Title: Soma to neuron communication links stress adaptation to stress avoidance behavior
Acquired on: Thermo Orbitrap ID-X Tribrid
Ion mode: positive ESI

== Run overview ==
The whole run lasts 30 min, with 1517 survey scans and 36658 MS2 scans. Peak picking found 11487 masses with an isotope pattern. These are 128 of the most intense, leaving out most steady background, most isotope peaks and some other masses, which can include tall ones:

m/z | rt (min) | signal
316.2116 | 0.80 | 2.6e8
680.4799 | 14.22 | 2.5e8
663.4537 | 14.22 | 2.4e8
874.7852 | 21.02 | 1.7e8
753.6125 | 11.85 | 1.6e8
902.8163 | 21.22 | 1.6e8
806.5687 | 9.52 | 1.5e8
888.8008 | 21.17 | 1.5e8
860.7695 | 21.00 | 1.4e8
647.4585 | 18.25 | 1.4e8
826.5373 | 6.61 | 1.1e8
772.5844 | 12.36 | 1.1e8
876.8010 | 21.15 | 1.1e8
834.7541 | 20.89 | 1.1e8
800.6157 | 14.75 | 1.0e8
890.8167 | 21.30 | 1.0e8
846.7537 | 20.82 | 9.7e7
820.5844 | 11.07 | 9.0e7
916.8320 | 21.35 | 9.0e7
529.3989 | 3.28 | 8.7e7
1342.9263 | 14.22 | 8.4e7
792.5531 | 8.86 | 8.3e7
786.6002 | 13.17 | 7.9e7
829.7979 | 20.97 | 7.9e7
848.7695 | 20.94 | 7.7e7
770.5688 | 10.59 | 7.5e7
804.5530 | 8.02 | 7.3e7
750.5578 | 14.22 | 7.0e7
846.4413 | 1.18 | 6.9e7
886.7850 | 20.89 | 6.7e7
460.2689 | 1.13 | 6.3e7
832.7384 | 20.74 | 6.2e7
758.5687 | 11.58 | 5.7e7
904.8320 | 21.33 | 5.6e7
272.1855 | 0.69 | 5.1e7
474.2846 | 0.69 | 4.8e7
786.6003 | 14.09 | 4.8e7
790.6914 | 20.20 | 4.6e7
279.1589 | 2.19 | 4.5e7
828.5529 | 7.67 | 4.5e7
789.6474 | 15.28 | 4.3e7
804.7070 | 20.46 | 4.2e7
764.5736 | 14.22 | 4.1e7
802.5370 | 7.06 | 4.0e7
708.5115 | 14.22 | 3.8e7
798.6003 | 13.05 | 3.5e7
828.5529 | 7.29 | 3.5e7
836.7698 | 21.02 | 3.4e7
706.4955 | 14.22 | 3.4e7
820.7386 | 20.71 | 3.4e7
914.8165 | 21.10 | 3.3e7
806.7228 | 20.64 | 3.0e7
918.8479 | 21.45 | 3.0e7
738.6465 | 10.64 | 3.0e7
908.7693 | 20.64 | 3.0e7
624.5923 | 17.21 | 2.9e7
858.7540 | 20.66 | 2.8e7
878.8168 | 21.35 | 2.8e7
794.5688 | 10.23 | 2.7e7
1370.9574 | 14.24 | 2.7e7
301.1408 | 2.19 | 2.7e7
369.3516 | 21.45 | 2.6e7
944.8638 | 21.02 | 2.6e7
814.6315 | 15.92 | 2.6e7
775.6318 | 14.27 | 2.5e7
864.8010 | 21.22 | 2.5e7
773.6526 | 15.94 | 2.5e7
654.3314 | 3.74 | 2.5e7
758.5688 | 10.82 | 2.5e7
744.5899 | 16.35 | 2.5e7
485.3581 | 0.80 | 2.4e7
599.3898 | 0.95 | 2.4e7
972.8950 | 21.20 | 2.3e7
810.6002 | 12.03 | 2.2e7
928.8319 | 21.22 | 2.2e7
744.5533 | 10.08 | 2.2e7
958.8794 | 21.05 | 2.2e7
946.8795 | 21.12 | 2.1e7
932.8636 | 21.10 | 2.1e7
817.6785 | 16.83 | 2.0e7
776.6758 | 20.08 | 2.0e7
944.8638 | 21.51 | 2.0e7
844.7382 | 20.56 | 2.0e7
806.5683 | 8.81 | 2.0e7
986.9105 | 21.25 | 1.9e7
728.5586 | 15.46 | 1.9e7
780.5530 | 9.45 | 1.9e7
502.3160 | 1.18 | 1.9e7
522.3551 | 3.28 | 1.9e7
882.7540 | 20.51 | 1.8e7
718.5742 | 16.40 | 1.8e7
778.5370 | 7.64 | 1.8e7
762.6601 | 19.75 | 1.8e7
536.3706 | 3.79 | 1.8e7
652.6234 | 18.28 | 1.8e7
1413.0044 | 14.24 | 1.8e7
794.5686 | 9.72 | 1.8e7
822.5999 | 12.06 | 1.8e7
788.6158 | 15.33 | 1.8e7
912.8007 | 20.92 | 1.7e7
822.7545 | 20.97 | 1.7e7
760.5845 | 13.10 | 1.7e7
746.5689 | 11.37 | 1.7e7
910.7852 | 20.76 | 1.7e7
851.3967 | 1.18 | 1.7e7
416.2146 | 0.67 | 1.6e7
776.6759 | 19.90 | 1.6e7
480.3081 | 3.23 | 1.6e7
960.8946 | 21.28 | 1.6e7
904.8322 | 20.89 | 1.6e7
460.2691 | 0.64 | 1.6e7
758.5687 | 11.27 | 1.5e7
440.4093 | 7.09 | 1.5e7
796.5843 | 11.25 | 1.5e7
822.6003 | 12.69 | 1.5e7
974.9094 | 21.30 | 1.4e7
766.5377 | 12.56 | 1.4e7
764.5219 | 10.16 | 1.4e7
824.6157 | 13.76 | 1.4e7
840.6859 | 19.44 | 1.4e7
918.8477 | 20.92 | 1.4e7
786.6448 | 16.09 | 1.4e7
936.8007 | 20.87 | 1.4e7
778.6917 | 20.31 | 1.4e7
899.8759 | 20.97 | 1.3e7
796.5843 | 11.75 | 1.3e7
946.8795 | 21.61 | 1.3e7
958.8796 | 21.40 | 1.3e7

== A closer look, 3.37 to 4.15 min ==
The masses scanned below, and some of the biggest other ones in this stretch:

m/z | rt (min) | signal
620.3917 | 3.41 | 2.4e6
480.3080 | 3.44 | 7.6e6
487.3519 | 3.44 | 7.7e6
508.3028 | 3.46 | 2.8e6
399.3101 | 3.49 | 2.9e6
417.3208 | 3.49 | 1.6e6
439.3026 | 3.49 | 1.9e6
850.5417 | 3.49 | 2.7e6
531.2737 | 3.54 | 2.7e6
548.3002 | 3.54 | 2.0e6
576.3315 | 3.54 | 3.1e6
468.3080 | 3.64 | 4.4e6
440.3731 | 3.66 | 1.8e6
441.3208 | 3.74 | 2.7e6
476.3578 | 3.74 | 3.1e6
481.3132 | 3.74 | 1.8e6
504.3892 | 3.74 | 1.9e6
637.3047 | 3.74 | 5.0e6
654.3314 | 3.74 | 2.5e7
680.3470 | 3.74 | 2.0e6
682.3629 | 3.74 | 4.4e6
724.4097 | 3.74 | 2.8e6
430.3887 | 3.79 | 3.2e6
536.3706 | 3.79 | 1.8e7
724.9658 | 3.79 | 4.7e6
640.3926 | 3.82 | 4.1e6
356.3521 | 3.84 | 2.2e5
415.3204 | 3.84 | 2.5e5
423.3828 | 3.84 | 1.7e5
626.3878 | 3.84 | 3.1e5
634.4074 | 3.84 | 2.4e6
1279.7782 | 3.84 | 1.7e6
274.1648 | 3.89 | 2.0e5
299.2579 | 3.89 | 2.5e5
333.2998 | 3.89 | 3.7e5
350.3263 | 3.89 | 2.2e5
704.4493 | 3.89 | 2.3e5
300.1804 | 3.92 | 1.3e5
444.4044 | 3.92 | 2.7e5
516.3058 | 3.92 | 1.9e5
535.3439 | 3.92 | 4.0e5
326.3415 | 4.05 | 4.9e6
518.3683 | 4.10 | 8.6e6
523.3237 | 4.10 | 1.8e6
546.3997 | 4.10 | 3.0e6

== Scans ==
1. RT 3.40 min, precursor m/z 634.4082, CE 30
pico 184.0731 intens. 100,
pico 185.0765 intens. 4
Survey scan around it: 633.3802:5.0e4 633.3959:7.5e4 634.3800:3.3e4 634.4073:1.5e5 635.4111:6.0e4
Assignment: A weak lead: PC 24:2;O, C32H60NO9P, [M+H]+.
Annotated peaks: 184.0731 C5H15NO4P+

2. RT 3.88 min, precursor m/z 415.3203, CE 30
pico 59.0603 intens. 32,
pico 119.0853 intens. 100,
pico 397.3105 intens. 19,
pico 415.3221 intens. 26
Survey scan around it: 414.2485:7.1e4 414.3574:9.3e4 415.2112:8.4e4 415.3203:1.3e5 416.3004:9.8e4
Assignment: Ion formula C27H43O3+; adduct and structure open.
Annotated peaks: 119.0853 C9H11+ | 397.3105 C27H41O2+ (H2O lost) | 415.3221 C27H43O3+ precursor

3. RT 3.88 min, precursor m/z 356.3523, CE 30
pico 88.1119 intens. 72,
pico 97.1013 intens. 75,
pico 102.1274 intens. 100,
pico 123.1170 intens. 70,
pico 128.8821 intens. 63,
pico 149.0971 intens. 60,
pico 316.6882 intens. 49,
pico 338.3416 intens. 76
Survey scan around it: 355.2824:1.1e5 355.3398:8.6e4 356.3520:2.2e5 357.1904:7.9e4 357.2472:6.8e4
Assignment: Ion formula C22H46NO2+; adduct and structure open.
Annotated peaks: 88.1119 C5H14N+ | 97.1013 C7H13+ | 102.1274 C6H16N+ | 123.1170 C9H15+ | 338.3416 C22H44NO+ (H2O lost)
Ranked candidates for C22H45NO2 [M+H]+: N-butyl-12-hydroxyoctadecanamide, CCCCCCC(O)CCCCCCCCCCC(=O)NCCCC (7%) | 22-aminodocosanoic acid, NCCCCCCCCCCCCCCCCCCCCCC(=O)O (3%) | other (90%)

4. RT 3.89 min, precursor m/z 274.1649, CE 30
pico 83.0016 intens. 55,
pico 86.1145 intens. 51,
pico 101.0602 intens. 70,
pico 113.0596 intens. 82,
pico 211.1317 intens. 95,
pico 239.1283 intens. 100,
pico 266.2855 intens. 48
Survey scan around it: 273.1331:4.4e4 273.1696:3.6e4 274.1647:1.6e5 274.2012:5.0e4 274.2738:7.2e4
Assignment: Ion formula probably C13H24NO5+.
Annotated peaks: 101.0602 C5H9O2+ | 113.0596 C6H9O2+ | 211.1317 C12H19O3+ (CH5NO2 lost) | 239.1283 C13H19O4+ (H2O + NH3 lost)

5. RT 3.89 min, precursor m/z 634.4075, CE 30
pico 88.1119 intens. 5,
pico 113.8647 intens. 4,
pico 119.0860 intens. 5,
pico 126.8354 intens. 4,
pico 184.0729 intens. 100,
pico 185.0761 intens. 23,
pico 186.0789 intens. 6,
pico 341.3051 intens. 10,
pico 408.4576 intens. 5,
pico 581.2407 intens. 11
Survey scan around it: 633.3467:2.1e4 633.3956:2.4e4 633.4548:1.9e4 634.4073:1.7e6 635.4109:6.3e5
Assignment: A weak lead: PS 26:0, C32H62NO10P, [M+H-H2O]+.
Annotated peaks: 88.1119 C5H14N+ | 119.0860 C9H11+ | 184.0729 C5H15NO4P+ | 341.3051 C21H41O3+

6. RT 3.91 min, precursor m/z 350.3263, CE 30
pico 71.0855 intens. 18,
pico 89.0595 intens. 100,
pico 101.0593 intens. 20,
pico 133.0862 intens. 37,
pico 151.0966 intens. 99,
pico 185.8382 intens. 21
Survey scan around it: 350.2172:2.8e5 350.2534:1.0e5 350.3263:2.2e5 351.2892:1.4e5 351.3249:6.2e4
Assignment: Likely formula C19H40O4 ([M+NH4]+, ion C19H44NO4+). Likely class: Organooxygen compounds.
Annotated peaks: 71.0855 C5H11+ | 101.0593 C5H9O2+ | 151.0966 C6H15O4+
Ranked candidates for C19H40O4 [M+NH4]+: 2-[2-(2-tridecoxyethoxy)ethoxy]ethanol, CCCCCCCCCCCCCOCCOCCOCCO (50%) | 2-[2-(2-tridecan-2-yloxyethoxy)ethoxy]ethanol, CCCCCCCCCCCC(C)OCCOCCOCCO (9%) | other (41%)

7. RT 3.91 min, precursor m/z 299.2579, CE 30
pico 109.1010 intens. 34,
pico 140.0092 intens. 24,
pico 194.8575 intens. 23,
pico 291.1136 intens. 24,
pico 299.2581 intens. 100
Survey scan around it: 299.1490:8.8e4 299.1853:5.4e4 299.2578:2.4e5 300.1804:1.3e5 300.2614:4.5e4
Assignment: Ion formula probably C18H35O3+. Possibly formed in the source.

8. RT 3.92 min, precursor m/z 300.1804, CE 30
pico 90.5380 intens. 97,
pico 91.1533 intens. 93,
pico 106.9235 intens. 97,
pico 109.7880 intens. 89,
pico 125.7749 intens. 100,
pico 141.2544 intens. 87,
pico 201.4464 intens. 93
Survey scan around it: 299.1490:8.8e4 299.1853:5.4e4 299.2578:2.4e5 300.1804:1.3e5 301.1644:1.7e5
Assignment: Ion formula C15H26NO5+; adduct and structure open. Another ion of the same compound would help confirm this. Much of the strong signal is not assigned to this ion. The spectrum may be mixed.

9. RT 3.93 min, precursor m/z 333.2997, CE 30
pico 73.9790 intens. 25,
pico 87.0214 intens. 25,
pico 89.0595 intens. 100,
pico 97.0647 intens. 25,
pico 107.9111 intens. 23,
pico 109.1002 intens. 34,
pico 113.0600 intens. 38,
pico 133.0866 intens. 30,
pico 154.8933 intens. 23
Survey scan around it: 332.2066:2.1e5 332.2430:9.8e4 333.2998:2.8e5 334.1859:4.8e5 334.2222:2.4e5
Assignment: Ion formula probably C19H41O4+.
Annotated peaks: 97.0647 C6H9O+ | 109.1002 C8H13+ | 113.0600 C6H9O2+
Ranked candidates for C19H40O4 [M+H]+: 2-[2-(2-tridecoxyethoxy)ethoxy]ethanol, CCCCCCCCCCCCCOCCOCCOCCO (43%) | other (57%)

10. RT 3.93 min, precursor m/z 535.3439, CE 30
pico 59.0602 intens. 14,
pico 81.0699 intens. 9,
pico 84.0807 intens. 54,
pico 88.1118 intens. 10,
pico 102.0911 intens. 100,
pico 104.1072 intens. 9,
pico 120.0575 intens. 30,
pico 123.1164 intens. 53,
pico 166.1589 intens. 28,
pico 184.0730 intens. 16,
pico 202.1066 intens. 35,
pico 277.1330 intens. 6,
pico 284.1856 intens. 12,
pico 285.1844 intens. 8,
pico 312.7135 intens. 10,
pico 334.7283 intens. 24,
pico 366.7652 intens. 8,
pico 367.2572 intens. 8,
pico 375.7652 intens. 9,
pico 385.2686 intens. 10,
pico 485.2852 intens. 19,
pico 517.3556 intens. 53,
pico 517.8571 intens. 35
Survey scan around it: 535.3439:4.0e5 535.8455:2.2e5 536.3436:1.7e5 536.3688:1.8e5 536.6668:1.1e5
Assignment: Small ions: 166.1589 C11H20N+, 123.1164 C9H15+, 104.1072 C5H14NO+, 102.0911 C5H12NO+, 88.1118 C5H14N+, 84.0807 C5H10N+, 81.0699 C6H9+, 59.0602 C2H7N2+. The spectrum may be mixed.

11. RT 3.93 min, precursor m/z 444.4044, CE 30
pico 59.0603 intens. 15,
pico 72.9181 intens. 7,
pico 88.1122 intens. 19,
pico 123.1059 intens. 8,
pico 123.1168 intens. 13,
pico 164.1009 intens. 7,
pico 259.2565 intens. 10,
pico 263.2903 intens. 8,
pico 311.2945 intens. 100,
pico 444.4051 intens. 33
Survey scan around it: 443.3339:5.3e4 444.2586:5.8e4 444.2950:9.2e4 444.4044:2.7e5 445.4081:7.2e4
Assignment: Ion formula probably C26H54NO4+. The spectrum may be mixed.
Annotated peaks: 88.1122 C5H14N+ | 123.1168 C9H15+ | 311.2945 C20H39O2+ | 444.4051 C26H54NO4+ precursor
Ranked candidates for C26H54NO4 [M]+: ethyl-bis(2-hydroxyethyl)-(2-octadecanoyloxyethyl)azanium, CCCCCCCCCCCCCCCCCC(=O)OCC[N+](CC)(CCO)CCO (6%) | CCCCCCCCCCCCCCCCCC(=O)OCC[N+](C)(C)CCOCCO (in silico) (4%) | other (90%)

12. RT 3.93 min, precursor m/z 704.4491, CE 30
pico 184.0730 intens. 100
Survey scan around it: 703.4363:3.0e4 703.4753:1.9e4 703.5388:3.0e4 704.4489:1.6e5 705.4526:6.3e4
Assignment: A weak lead: PC 28:3;O2, C36H66NO10P, [M+H]+.
Annotated peaks: 184.0730 C5H15NO4P+

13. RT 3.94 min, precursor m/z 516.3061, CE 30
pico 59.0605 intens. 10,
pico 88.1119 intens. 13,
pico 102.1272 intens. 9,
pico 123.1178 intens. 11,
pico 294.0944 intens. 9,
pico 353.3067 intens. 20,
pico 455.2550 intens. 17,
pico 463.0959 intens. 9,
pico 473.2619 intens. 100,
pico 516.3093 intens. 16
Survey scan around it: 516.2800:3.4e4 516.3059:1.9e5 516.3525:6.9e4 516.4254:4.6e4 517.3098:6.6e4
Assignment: Likely formula C24H48NO7P ([M+Na]+, ion C24H48NNaO7P+). Likely class: Glycerophospholipids. This scan alone may not settle the call. The spectrum may be mixed.
Annotated peaks: 88.1119 C5H14N+ | 102.1272 C6H16N+ | 473.2619 C22H43NaO7P+ (C2H5N lost) | 516.3093 C24H48NNaO7P+ precursor

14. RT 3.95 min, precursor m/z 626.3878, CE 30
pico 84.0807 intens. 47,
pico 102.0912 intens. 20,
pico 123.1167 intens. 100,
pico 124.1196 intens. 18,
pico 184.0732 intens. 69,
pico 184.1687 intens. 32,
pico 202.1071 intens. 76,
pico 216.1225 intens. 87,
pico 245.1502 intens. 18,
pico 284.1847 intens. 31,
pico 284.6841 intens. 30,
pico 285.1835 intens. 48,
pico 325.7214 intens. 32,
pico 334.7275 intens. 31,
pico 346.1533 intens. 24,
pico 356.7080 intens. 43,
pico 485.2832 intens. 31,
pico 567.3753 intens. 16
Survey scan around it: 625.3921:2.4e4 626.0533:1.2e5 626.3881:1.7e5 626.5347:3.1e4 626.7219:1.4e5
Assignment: Small ions: 123.1167 C9H15+, 102.0912 C5H12NO+, 84.0807 C5H10N+. The spectrum may be mixed.

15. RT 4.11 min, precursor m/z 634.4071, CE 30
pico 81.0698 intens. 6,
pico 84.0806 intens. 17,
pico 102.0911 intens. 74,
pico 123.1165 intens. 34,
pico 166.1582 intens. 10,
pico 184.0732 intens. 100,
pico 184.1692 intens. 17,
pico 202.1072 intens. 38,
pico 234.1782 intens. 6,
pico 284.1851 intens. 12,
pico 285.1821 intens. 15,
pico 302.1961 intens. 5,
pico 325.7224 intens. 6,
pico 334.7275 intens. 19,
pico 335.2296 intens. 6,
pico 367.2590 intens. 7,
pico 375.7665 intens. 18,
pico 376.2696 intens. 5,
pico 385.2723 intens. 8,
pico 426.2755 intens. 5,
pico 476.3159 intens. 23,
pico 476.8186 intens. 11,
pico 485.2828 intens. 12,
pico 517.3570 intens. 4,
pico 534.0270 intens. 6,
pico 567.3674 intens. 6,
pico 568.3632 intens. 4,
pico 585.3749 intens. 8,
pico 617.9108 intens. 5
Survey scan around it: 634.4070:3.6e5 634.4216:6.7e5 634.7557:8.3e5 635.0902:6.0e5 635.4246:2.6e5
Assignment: Likely formula C32H60NO9P ([M+H]+, ion C32H61NO9P+). Likely class: Glycerophospholipids. This scan alone may not settle the call. The spectrum may be mixed.
Annotated peaks: 81.0698 C6H9+ | 84.0806 C5H10N+ | 102.0911 C5H12NO+ | 123.1165 C9H15+ | 166.1582 C11H20N+ | 184.0732 C5H15NO4P+ | 184.1692 C11H22NO+ | 202.1072 C9H16NO4+ | 284.1851 C15H26NO4+ | 285.1821 C12H30O5P+ | 302.1961 C15H28NO5+ | 376.2696 C19H38NO6+ | 426.2755 C23H41NO4P+

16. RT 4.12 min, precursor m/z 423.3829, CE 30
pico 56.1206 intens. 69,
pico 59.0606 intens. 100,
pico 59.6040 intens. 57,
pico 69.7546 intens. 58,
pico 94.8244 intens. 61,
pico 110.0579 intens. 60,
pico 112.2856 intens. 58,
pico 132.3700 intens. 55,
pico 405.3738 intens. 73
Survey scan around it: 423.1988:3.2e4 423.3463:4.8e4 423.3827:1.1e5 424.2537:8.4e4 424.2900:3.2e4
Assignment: Ion formula probably C27H51O3+. This scan alone may not settle the call. Much of the strong signal is not assigned to this ion.

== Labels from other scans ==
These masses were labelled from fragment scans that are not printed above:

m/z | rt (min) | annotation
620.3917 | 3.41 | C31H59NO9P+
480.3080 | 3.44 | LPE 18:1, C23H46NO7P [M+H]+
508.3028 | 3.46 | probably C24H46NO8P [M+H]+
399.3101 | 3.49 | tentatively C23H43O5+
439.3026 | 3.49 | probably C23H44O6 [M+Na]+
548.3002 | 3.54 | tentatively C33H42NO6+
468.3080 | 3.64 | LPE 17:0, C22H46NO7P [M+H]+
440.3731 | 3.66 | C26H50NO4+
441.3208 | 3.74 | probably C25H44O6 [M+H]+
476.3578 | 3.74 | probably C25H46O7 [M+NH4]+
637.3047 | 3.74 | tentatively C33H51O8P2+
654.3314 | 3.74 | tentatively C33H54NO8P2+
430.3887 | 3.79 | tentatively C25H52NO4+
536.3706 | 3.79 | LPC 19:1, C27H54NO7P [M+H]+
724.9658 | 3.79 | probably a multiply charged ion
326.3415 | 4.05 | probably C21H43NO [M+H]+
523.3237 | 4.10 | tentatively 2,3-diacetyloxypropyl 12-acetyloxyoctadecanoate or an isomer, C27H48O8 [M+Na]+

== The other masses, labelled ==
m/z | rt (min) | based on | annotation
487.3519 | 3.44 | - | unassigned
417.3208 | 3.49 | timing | probably [M+H]+ of the molecule that gives 439.3026 (C23H44O6)
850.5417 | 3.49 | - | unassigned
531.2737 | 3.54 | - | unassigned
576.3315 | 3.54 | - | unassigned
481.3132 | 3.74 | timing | probably [M+Na]+ of the molecule that gives 476.3578 (C25H46O7)
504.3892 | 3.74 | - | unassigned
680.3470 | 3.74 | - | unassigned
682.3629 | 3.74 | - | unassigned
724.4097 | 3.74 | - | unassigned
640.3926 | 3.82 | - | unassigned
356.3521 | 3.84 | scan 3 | C22H46NO2+
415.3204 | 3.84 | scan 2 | C27H43O3+
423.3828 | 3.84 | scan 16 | tentatively C27H51O3+ (the spectrum may be mixed)
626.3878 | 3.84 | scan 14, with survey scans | probably an isotope peak of 626.0531
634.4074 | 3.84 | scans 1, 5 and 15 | tentatively PC 24:2;O, C32H60NO9P [M+H]+
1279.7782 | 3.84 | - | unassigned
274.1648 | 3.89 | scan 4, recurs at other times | tentatively C13H24NO5+ (perhaps background, or a peak's tail)
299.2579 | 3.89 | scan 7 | tentatively C18H35O3+
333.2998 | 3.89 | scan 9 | tentatively C19H41O4+
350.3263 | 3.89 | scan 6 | probably C19H40O4 [M+NH4]+
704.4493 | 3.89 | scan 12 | tentatively PC 28:3;O2, C36H66NO10P [M+H]+
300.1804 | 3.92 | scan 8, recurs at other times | probably C15H26NO5+ (the spectrum may be mixed) (perhaps background, or a peak's tail)
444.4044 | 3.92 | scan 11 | tentatively C26H54NO4+ (the spectrum may be mixed)
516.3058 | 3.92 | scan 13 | probably C24H48NO7P [M+Na]+ (the spectrum may be mixed)
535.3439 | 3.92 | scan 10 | unassigned
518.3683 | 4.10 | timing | probably [M+NH4]+ of the molecule that gives 523.3237 (C27H48O8)
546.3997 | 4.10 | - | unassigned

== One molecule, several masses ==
- At 3.49 min, 2 masses probably come from one molecule, C23H44O6: 439.3026 [M+Na]+ and 417.3208 [M+H]+.
- At 3.74 min, 2 masses probably come from one molecule, C25H46O7: 476.3578 [M+NH4]+ and 481.3132 [M+Na]+.
- At 4.10 min, 2 masses probably come from one molecule, tentatively 2,3-diacetyloxypropyl 12-acetyloxyoctadecanoate or an isomer (C27H48O8): 523.3237 [M+Na]+ and 518.3683 [M+NH4]+.